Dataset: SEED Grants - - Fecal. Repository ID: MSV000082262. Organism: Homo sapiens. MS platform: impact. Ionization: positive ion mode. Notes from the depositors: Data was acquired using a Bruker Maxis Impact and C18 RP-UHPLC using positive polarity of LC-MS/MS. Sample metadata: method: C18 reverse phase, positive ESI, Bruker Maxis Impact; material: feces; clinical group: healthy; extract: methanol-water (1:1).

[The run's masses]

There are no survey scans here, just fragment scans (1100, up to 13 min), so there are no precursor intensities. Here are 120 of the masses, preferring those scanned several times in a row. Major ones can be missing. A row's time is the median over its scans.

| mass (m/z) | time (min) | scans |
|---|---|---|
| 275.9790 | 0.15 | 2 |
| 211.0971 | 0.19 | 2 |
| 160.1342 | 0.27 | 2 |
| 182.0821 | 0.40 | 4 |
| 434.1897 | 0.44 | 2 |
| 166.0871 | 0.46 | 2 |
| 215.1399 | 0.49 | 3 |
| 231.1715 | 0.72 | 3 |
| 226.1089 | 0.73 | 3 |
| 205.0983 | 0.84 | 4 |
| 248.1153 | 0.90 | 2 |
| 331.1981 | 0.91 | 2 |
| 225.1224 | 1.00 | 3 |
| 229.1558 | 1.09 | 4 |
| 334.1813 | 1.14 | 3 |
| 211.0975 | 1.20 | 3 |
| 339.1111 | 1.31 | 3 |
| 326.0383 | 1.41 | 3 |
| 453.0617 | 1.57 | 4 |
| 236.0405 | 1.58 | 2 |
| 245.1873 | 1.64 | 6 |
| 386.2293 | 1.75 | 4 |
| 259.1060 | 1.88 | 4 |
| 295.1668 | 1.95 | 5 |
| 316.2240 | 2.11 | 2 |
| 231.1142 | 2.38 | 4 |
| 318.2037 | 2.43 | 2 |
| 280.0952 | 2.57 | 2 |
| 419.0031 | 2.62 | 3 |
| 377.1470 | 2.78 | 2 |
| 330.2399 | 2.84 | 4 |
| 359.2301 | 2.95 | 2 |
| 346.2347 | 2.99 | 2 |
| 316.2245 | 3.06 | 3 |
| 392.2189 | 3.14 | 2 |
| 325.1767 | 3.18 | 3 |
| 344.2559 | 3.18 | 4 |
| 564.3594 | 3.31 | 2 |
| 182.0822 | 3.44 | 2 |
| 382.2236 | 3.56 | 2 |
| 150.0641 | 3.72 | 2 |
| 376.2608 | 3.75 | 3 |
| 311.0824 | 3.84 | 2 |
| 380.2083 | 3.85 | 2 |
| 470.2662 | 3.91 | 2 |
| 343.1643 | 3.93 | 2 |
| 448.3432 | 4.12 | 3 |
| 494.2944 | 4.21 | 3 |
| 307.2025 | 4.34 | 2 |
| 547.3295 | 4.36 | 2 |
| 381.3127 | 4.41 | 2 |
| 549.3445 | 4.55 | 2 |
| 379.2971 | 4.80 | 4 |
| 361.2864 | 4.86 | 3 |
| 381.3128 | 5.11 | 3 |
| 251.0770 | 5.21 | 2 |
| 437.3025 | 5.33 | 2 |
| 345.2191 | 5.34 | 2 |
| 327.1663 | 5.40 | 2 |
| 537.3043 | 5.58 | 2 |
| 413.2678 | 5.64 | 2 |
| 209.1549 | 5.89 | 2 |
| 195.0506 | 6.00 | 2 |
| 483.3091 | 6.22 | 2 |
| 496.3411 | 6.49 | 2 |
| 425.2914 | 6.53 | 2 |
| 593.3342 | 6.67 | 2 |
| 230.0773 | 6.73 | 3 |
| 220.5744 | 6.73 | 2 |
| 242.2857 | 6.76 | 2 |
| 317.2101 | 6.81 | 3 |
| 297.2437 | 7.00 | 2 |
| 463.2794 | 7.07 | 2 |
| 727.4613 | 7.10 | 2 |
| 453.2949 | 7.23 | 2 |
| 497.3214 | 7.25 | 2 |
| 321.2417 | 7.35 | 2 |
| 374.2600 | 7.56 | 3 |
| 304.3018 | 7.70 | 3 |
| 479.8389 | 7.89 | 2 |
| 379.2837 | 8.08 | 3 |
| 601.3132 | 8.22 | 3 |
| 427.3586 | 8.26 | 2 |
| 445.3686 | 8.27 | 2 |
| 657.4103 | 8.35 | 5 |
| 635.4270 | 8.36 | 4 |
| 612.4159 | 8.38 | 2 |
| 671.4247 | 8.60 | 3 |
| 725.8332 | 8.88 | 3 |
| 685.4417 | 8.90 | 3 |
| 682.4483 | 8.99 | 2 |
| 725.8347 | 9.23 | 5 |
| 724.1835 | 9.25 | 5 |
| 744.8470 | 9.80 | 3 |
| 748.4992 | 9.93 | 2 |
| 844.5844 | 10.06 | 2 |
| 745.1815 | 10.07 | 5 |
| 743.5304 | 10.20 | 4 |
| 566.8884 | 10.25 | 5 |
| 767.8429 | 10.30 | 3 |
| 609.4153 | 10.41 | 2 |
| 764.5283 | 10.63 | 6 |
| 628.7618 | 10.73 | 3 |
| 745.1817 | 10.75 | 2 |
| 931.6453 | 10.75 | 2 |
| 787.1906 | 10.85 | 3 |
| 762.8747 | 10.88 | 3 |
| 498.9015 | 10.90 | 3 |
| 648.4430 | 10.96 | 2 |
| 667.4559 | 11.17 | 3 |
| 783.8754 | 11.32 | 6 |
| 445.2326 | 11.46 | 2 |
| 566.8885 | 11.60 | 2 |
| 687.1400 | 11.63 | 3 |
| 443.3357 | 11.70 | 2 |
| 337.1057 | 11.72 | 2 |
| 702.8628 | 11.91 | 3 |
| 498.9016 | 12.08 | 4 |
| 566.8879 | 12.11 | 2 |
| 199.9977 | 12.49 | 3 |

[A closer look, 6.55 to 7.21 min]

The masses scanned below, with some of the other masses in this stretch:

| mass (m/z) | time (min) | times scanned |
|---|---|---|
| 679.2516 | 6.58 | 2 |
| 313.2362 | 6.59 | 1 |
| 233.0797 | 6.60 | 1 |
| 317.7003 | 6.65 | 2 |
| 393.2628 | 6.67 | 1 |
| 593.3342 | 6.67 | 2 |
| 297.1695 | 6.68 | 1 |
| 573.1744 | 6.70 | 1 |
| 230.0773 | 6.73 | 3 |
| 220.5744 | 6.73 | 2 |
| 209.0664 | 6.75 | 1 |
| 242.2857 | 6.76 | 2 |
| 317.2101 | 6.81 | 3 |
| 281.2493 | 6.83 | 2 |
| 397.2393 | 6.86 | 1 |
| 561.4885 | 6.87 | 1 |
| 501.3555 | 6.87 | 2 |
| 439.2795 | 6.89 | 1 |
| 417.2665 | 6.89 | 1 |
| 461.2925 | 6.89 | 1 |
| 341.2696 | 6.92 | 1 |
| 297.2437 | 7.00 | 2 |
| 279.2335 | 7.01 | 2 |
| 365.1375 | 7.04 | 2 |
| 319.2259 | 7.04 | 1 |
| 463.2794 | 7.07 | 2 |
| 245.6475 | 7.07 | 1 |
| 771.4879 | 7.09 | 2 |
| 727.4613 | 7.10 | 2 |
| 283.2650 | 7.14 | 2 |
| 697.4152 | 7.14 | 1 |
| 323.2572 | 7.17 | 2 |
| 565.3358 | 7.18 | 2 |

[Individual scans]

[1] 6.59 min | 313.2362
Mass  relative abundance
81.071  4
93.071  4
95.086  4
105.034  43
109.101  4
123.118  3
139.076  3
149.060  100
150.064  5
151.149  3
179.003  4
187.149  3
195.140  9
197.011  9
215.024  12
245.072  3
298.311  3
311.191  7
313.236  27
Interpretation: Tentative composition C18H33O4+. This spectrum alone may not be enough to confirm it.
Annotated peaks: 81.071: C6H9+ | 93.071: C7H9+ | 95.086: C7H11+ | 105.034: C7H5O+ | 149.060: C9H9O2+ | 195.140: C12H19O2+ | 313.236: precursor

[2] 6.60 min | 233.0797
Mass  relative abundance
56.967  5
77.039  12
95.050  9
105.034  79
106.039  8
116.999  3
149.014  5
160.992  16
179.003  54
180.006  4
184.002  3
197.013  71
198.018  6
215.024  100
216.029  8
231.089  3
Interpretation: Tentative composition C11H14NaO4+. This spectrum alone may not be enough to confirm it. Much of the strong signal is not assigned to this ion.

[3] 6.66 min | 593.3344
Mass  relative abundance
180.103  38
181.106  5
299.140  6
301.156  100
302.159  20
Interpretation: Ion formula C33H45N4O6+; adduct and structure open.
Annotated peaks: 180.103: C10H14NO2+ | 299.140: C17H19N2O3+ | 301.156: C17H21N2O3+

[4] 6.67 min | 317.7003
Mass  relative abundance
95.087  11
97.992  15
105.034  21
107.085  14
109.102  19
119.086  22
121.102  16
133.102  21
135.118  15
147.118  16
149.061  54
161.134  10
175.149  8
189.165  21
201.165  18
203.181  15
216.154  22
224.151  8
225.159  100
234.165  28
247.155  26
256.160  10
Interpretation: By mass alone: 109.102 C8H13+, 95.087 C7H11+. Formula: undetermined. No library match.

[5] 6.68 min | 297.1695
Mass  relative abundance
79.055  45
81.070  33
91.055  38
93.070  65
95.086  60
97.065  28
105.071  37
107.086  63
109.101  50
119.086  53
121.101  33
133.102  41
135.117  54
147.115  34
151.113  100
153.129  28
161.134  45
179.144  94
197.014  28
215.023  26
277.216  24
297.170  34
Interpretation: Tentative composition C16H25O5+. This spectrum alone may not be enough to confirm it.
Annotated peaks: 79.055: C6H7+ | 81.070: C6H9+ | 91.055: C7H7+ | 93.070: C7H9+ | 95.086: C7H11+ | 97.065: C6H9O+ | 105.071: C8H9+ | 107.086: C8H11+ | 109.101: C8H13+ | 119.086: C9H11+ | 121.101: C9H13+ | 133.102: C10H13+ | 135.117: C10H15+ | 151.113: C10H15O+ | 153.129: C10H17O+ | 161.134: C12H17+ | 179.144: C12H19O+ | 297.170: precursor

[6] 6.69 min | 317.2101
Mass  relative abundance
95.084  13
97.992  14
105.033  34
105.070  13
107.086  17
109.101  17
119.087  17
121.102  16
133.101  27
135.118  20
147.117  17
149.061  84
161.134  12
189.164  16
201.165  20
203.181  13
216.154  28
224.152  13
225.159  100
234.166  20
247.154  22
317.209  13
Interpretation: By mass alone: 161.134 C12H17+, 147.117 C11H15+, 135.118 C10H15+, 133.101 C10H13+, 121.102 C9H13+, 109.101 C8H13+, 107.086 C8H11+, 105.070 C8H9+. Formula: undetermined. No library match.

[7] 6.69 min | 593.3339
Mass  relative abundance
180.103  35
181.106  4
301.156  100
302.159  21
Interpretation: Ion formula C33H45N4O6+; adduct and structure open.
Annotated peaks: 180.103: C10H14NO2+ | 301.156: C17H21N2O3+

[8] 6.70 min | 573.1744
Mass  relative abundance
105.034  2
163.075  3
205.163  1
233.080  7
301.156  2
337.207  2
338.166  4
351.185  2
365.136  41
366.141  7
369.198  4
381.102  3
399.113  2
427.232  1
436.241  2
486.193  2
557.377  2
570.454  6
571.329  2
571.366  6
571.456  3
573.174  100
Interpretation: Tentative composition C30H30NaO10+. This ion alone may not settle the call.
Annotated peaks: 105.034: C7H5O+ | 233.080: C11H14NaO4+ | 381.102: C21H17O7+ | 573.174: precursor

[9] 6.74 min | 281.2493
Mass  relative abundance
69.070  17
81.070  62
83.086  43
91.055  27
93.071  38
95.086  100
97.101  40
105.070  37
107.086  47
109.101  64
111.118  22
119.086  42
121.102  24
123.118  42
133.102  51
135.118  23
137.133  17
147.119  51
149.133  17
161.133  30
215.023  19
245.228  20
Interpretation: Ion formula C18H33O2+; adduct and structure open. Likely class: Fatty Acyls.
Annotated peaks: 69.070: C5H9+ | 81.070: C6H9+ | 83.086: C6H11+ | 91.055: C7H7+ | 93.071: C7H9+ | 95.086: C7H11+ | 97.101: C7H13+ | 105.070: C8H9+ | 107.086: C8H11+ | 109.101: C8H13+ | 111.118: C8H15+ | 119.086: C9H11+ | 121.102: C9H13+ | 123.118: C9H15+ | 133.102: C10H13+ | 135.118: C10H15+ | 137.133: C10H17+ | 147.119: C11H15+ | 149.133: C11H17+ | 245.228: C18H29+ loss of 2 H2O

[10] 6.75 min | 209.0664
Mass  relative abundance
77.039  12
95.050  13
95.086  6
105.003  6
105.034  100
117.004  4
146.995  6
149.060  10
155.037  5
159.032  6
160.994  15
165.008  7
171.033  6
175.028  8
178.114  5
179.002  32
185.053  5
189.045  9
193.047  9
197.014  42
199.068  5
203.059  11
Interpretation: The ion at 105.034 would be the monomer if this is a proton-bound dimer. Formula: undetermined. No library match.

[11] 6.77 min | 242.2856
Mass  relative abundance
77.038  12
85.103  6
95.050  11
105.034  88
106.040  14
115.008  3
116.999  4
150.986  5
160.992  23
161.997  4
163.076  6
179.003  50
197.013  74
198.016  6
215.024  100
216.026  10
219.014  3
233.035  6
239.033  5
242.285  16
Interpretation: Ion formula C16H36N+; adduct and structure open. A better scan would help confirm this. Much of the strong signal is not assigned to this ion.

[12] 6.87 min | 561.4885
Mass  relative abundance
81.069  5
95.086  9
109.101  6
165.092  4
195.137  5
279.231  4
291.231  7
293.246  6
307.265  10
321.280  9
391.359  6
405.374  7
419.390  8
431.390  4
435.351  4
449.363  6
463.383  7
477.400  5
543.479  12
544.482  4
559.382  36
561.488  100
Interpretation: Ion formula C36H65O4+; adduct and structure open.
Annotated peaks: 81.069: C6H9+ | 95.086: C7H11+ | 109.101: C8H13+ | 165.092: C10H13O2+ | 279.231: C18H31O2+ | 307.265: C20H35O2+ | 321.280: C21H37O2+ | 391.359: C26H47O2+ | 405.374: C27H49O2+ | 419.390: C28H51O2+ | 431.390: C29H51O2+ | 435.351: C27H47O4+ | 449.363: C28H49O4+ | 463.383: C29H51O4+ loss of C7H14 | 477.400: C30H53O4+ loss of C6H12 | 543.479: C36H63O3+ loss of H2O | 561.488: precursor

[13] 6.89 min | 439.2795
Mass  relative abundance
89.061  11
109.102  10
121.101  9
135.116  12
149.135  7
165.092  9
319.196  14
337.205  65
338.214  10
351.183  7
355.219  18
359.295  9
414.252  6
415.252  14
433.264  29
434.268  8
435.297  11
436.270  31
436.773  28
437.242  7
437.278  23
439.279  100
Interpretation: By mass alone: 109.102 C8H13+, 89.061 C4H9O2+. Commonly read as 89.061 (polyethylene glycol unit), though other structures fit. Formula: undetermined. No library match.

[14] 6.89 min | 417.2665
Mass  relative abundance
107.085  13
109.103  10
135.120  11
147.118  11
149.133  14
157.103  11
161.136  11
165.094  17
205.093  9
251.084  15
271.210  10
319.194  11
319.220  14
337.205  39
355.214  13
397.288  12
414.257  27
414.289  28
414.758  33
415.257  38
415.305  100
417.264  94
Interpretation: By mass alone: 157.103 C12H13+, 149.133 C11H17+, 147.118 C11H15+, 109.103 C8H13+. Formula: undetermined. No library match.

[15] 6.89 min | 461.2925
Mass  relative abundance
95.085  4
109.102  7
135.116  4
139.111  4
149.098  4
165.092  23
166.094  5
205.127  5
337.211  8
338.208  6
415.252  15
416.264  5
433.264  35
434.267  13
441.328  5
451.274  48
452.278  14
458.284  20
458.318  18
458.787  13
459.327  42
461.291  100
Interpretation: Neutral losses: C2H4 to 433.264, C2H6O to 415.252. By mass alone: 149.098 C10H13O+, 109.102 C8H13+. Formula: undetermined. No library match.

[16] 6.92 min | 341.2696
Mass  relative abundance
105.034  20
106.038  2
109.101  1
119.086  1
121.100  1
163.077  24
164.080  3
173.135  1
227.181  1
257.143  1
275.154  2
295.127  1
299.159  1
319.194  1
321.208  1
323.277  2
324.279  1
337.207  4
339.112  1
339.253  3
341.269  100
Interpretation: Tentative formulas, best first: C20H37O4+, score 0.65. If right, neutral C20H36O4, [M+H]+. If C20H37O4+: assigned ions: 227.181 C17H23+, 163.077 C10H11O2+, 119.086 C9H11+, 109.101 C8H13+, 105.034 C7H5O+. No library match.

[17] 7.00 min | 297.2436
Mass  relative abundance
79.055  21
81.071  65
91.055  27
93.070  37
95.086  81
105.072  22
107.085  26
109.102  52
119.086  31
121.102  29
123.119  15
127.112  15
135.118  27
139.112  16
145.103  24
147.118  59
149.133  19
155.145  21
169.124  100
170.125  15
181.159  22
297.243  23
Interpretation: Ion formula C18H33O3+; adduct and structure open.
Annotated peaks: 79.055: C6H7+ | 81.071: C6H9+ | 91.055: C7H7+ | 93.070: C7H9+ | 95.086: C7H11+ | 107.085: C8H11+ | 109.102: C8H13+ | 119.086: C9H11+ | 121.102: C9H13+ | 127.112: C8H15O+ | 135.118: C10H15+ | 139.112: C9H15O+ | 145.103: C11H13+ | 147.118: C11H15+ | 149.133: C11H17+ | 155.145: C10H19O+ | 169.124: C10H17O2+ | 181.159: C12H21O+ | 297.243: precursor

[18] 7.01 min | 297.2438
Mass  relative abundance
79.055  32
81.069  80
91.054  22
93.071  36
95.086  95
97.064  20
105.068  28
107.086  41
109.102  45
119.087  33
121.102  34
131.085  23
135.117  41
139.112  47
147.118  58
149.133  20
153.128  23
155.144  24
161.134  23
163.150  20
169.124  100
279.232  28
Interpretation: Ion formula C18H33O3+; adduct and structure open.
Annotated peaks: 79.055: C6H7+ | 81.069: C6H9+ | 91.054: C7H7+ | 93.071: C7H9+ | 95.086: C7H11+ | 97.064: C6H9O+ | 107.086: C8H11+ | 109.102: C8H13+ | 121.102: C9H13+ | 131.085: C10H11+ | 135.117: C10H15+ | 139.112: C9H15O+ | 147.118: C11H15+ | 149.133: C11H17+ | 153.128: C10H17O+ | 155.144: C10H19O+ | 161.134: C12H17+ | 163.150: C12H19+ | 169.124: C10H17O2+ | 279.232: C18H31O2+ loss of H2O

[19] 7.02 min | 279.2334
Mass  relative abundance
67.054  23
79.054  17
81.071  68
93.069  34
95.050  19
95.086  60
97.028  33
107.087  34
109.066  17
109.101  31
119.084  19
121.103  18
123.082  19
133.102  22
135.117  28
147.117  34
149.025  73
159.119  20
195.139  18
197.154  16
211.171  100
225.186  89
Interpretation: Ion formula C18H31O2+; adduct and structure open.
Annotated peaks: 67.054: C5H7+ | 79.054: C6H7+ | 81.071: C6H9+ | 93.069: C7H9+ | 95.050: C6H7O+ | 95.086: C7H11+ | 97.028: C5H5O2+ | 107.087: C8H11+ | 109.066: C7H9O+ | 109.101: C8H13+ | 123.082: C8H11O+ | 133.102: C10H13+ | 135.117: C10H15+ | 147.117: C11H15+ | 195.139: C12H19O2+ loss of C6H12 | 197.154: C12H21O2+ loss of C6H10 | 211.171: C13H23O2+ loss of C5H8 | 225.186: C14H25O2+ loss of C4H6

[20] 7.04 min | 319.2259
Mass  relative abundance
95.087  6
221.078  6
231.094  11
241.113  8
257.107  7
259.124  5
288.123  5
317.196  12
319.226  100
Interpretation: Tentative composition C20H31O3+. A better scan would help confirm this.

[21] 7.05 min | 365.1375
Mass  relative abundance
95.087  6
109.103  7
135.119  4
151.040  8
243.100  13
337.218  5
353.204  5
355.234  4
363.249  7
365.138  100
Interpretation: Tentative composition C20H22NaO5+.
Annotated peaks: 95.087: C7H11+ | 109.103: C8H13+ | 151.040: C8H7O3+ | 243.100: C13H16NaO3+ | 365.138: precursor

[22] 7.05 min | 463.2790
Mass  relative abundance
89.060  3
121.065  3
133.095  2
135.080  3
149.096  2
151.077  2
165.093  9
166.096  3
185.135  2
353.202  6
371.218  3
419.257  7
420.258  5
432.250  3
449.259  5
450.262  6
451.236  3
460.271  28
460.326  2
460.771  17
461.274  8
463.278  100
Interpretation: By mass alone: 89.060 C4H9O2+. Formula: undetermined. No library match.

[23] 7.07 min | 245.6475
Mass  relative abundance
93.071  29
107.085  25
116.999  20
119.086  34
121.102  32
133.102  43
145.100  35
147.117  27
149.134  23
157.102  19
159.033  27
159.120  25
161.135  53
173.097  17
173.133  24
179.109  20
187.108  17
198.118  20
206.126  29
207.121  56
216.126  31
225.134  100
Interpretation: Formula: undetermined. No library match.

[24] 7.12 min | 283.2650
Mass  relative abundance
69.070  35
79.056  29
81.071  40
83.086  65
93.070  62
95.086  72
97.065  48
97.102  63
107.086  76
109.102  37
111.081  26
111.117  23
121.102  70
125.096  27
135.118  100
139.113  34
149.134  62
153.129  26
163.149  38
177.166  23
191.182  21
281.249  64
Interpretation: Ion formula C18H35O2+; adduct and structure open.
Annotated peaks: 69.070: C5H9+ | 79.056: C6H7+ | 81.071: C6H9+ | 83.086: C6H11+ | 93.070: C7H9+ | 95.086: C7H11+ | 97.065: C6H9O+ | 97.102: C7H13+ | 107.086: C8H11+ | 109.102: C8H13+ | 111.081: C7H11O+ | 111.117: C8H15+ | 121.102: C9H13+ | 125.096: C8H13O+ | 135.118: C10H15+ | 139.113: C9H15O+ | 149.134: C11H17+ | 153.129: C10H17O+

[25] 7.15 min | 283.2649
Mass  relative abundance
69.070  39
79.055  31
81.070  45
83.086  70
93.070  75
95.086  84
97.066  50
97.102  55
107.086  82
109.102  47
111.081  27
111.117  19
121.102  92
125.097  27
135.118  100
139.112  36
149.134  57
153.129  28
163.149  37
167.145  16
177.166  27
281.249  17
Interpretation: Ion formula C18H35O2+; adduct and structure open. Likely class: Fatty Acyls.
Annotated peaks: 69.070: C5H9+ | 79.055: C6H7+ | 81.070: C6H9+ | 83.086: C6H11+ | 93.070: C7H9+ | 95.086: C7H11+ | 97.066: C6H9O+ | 97.102: C7H13+ | 107.086: C8H11+ | 109.102: C8H13+ | 111.081: C7H11O+ | 111.117: C8H15+ | 121.102: C9H13+ | 125.097: C8H13O+ | 135.118: C10H15+ | 139.112: C9H15O+ | 149.134: C11H17+ | 153.129: C10H17O+

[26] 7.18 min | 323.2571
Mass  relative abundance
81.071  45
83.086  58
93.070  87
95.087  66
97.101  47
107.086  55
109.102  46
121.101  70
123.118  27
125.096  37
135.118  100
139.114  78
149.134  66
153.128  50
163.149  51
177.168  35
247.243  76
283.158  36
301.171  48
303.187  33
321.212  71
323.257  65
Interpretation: Tentative composition C18H36NaO3+. A better scan would help confirm this.
Annotated peaks: 81.071: C6H9+ | 83.086: C6H11+ | 93.070: C7H9+ | 95.087: C7H11+ | 97.101: C7H13+ | 107.086: C8H11+ | 109.102: C8H13+ | 121.101: C9H13+ | 123.118: C9H15+ | 125.096: C6H14NaO+ | 135.118: C10H15+ | 139.114: C9H15O+ | 149.134: C11H17+ | 153.128: C10H17O+ | 163.149: C12H19+ | 247.243: C18H31+ | 323.257: precursor
Chance of each structure for C18H36O3 [M+Na]+: 18-hydroxyoctadecanoic acid, O=C(O)CCCCCCCCCCCCCCCCCO, p=15% | 10(S)-Hydroxyoctadecanoic acid, CCCCCCCCC(O)CCCCCCCCC(=O)O, p=7% | 9-hydroxy-octadecanoate, CCCCCCCCCC(O)CCCCCCCC(=O)O, p=3% | not listed, p=75%

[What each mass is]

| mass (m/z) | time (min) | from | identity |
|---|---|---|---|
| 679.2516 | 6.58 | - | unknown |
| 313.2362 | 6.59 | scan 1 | tentatively C18H33O4+ |
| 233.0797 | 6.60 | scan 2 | tentatively C11H14NaO4+ (the spectrum may be mixed) |
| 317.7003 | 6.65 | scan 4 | unknown |
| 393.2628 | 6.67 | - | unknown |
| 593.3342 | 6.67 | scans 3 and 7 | C33H45N4O6+ |
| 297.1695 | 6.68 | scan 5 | tentatively C16H25O5+ |
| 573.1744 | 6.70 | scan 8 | tentatively C30H30NaO10+ |
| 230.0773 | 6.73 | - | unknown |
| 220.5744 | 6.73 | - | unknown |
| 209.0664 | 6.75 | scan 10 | unknown |
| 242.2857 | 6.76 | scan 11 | probably C16H36N+ (the spectrum may be mixed) |
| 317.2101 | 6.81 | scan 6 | unknown |
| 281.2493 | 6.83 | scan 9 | C18H33O2+ |
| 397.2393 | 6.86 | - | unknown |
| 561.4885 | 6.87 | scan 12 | C36H65O4+ |
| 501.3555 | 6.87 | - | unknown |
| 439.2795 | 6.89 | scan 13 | unknown |
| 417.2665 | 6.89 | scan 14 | unknown |
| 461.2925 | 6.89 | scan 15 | unknown |
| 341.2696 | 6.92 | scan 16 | unknown |
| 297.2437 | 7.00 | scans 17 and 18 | C18H33O3+ |
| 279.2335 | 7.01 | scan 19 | C18H31O2+ |
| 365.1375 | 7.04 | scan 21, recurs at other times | tentatively C20H22NaO5+ (perhaps background, or a peak's tail) |
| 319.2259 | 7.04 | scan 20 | tentatively C20H31O3+ |
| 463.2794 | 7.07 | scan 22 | unknown |
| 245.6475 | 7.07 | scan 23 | unknown |
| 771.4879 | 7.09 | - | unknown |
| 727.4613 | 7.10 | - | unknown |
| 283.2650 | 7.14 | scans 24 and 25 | C18H35O2+ |
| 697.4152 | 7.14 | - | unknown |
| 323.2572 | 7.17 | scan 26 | tentatively C18H36NaO3+ |
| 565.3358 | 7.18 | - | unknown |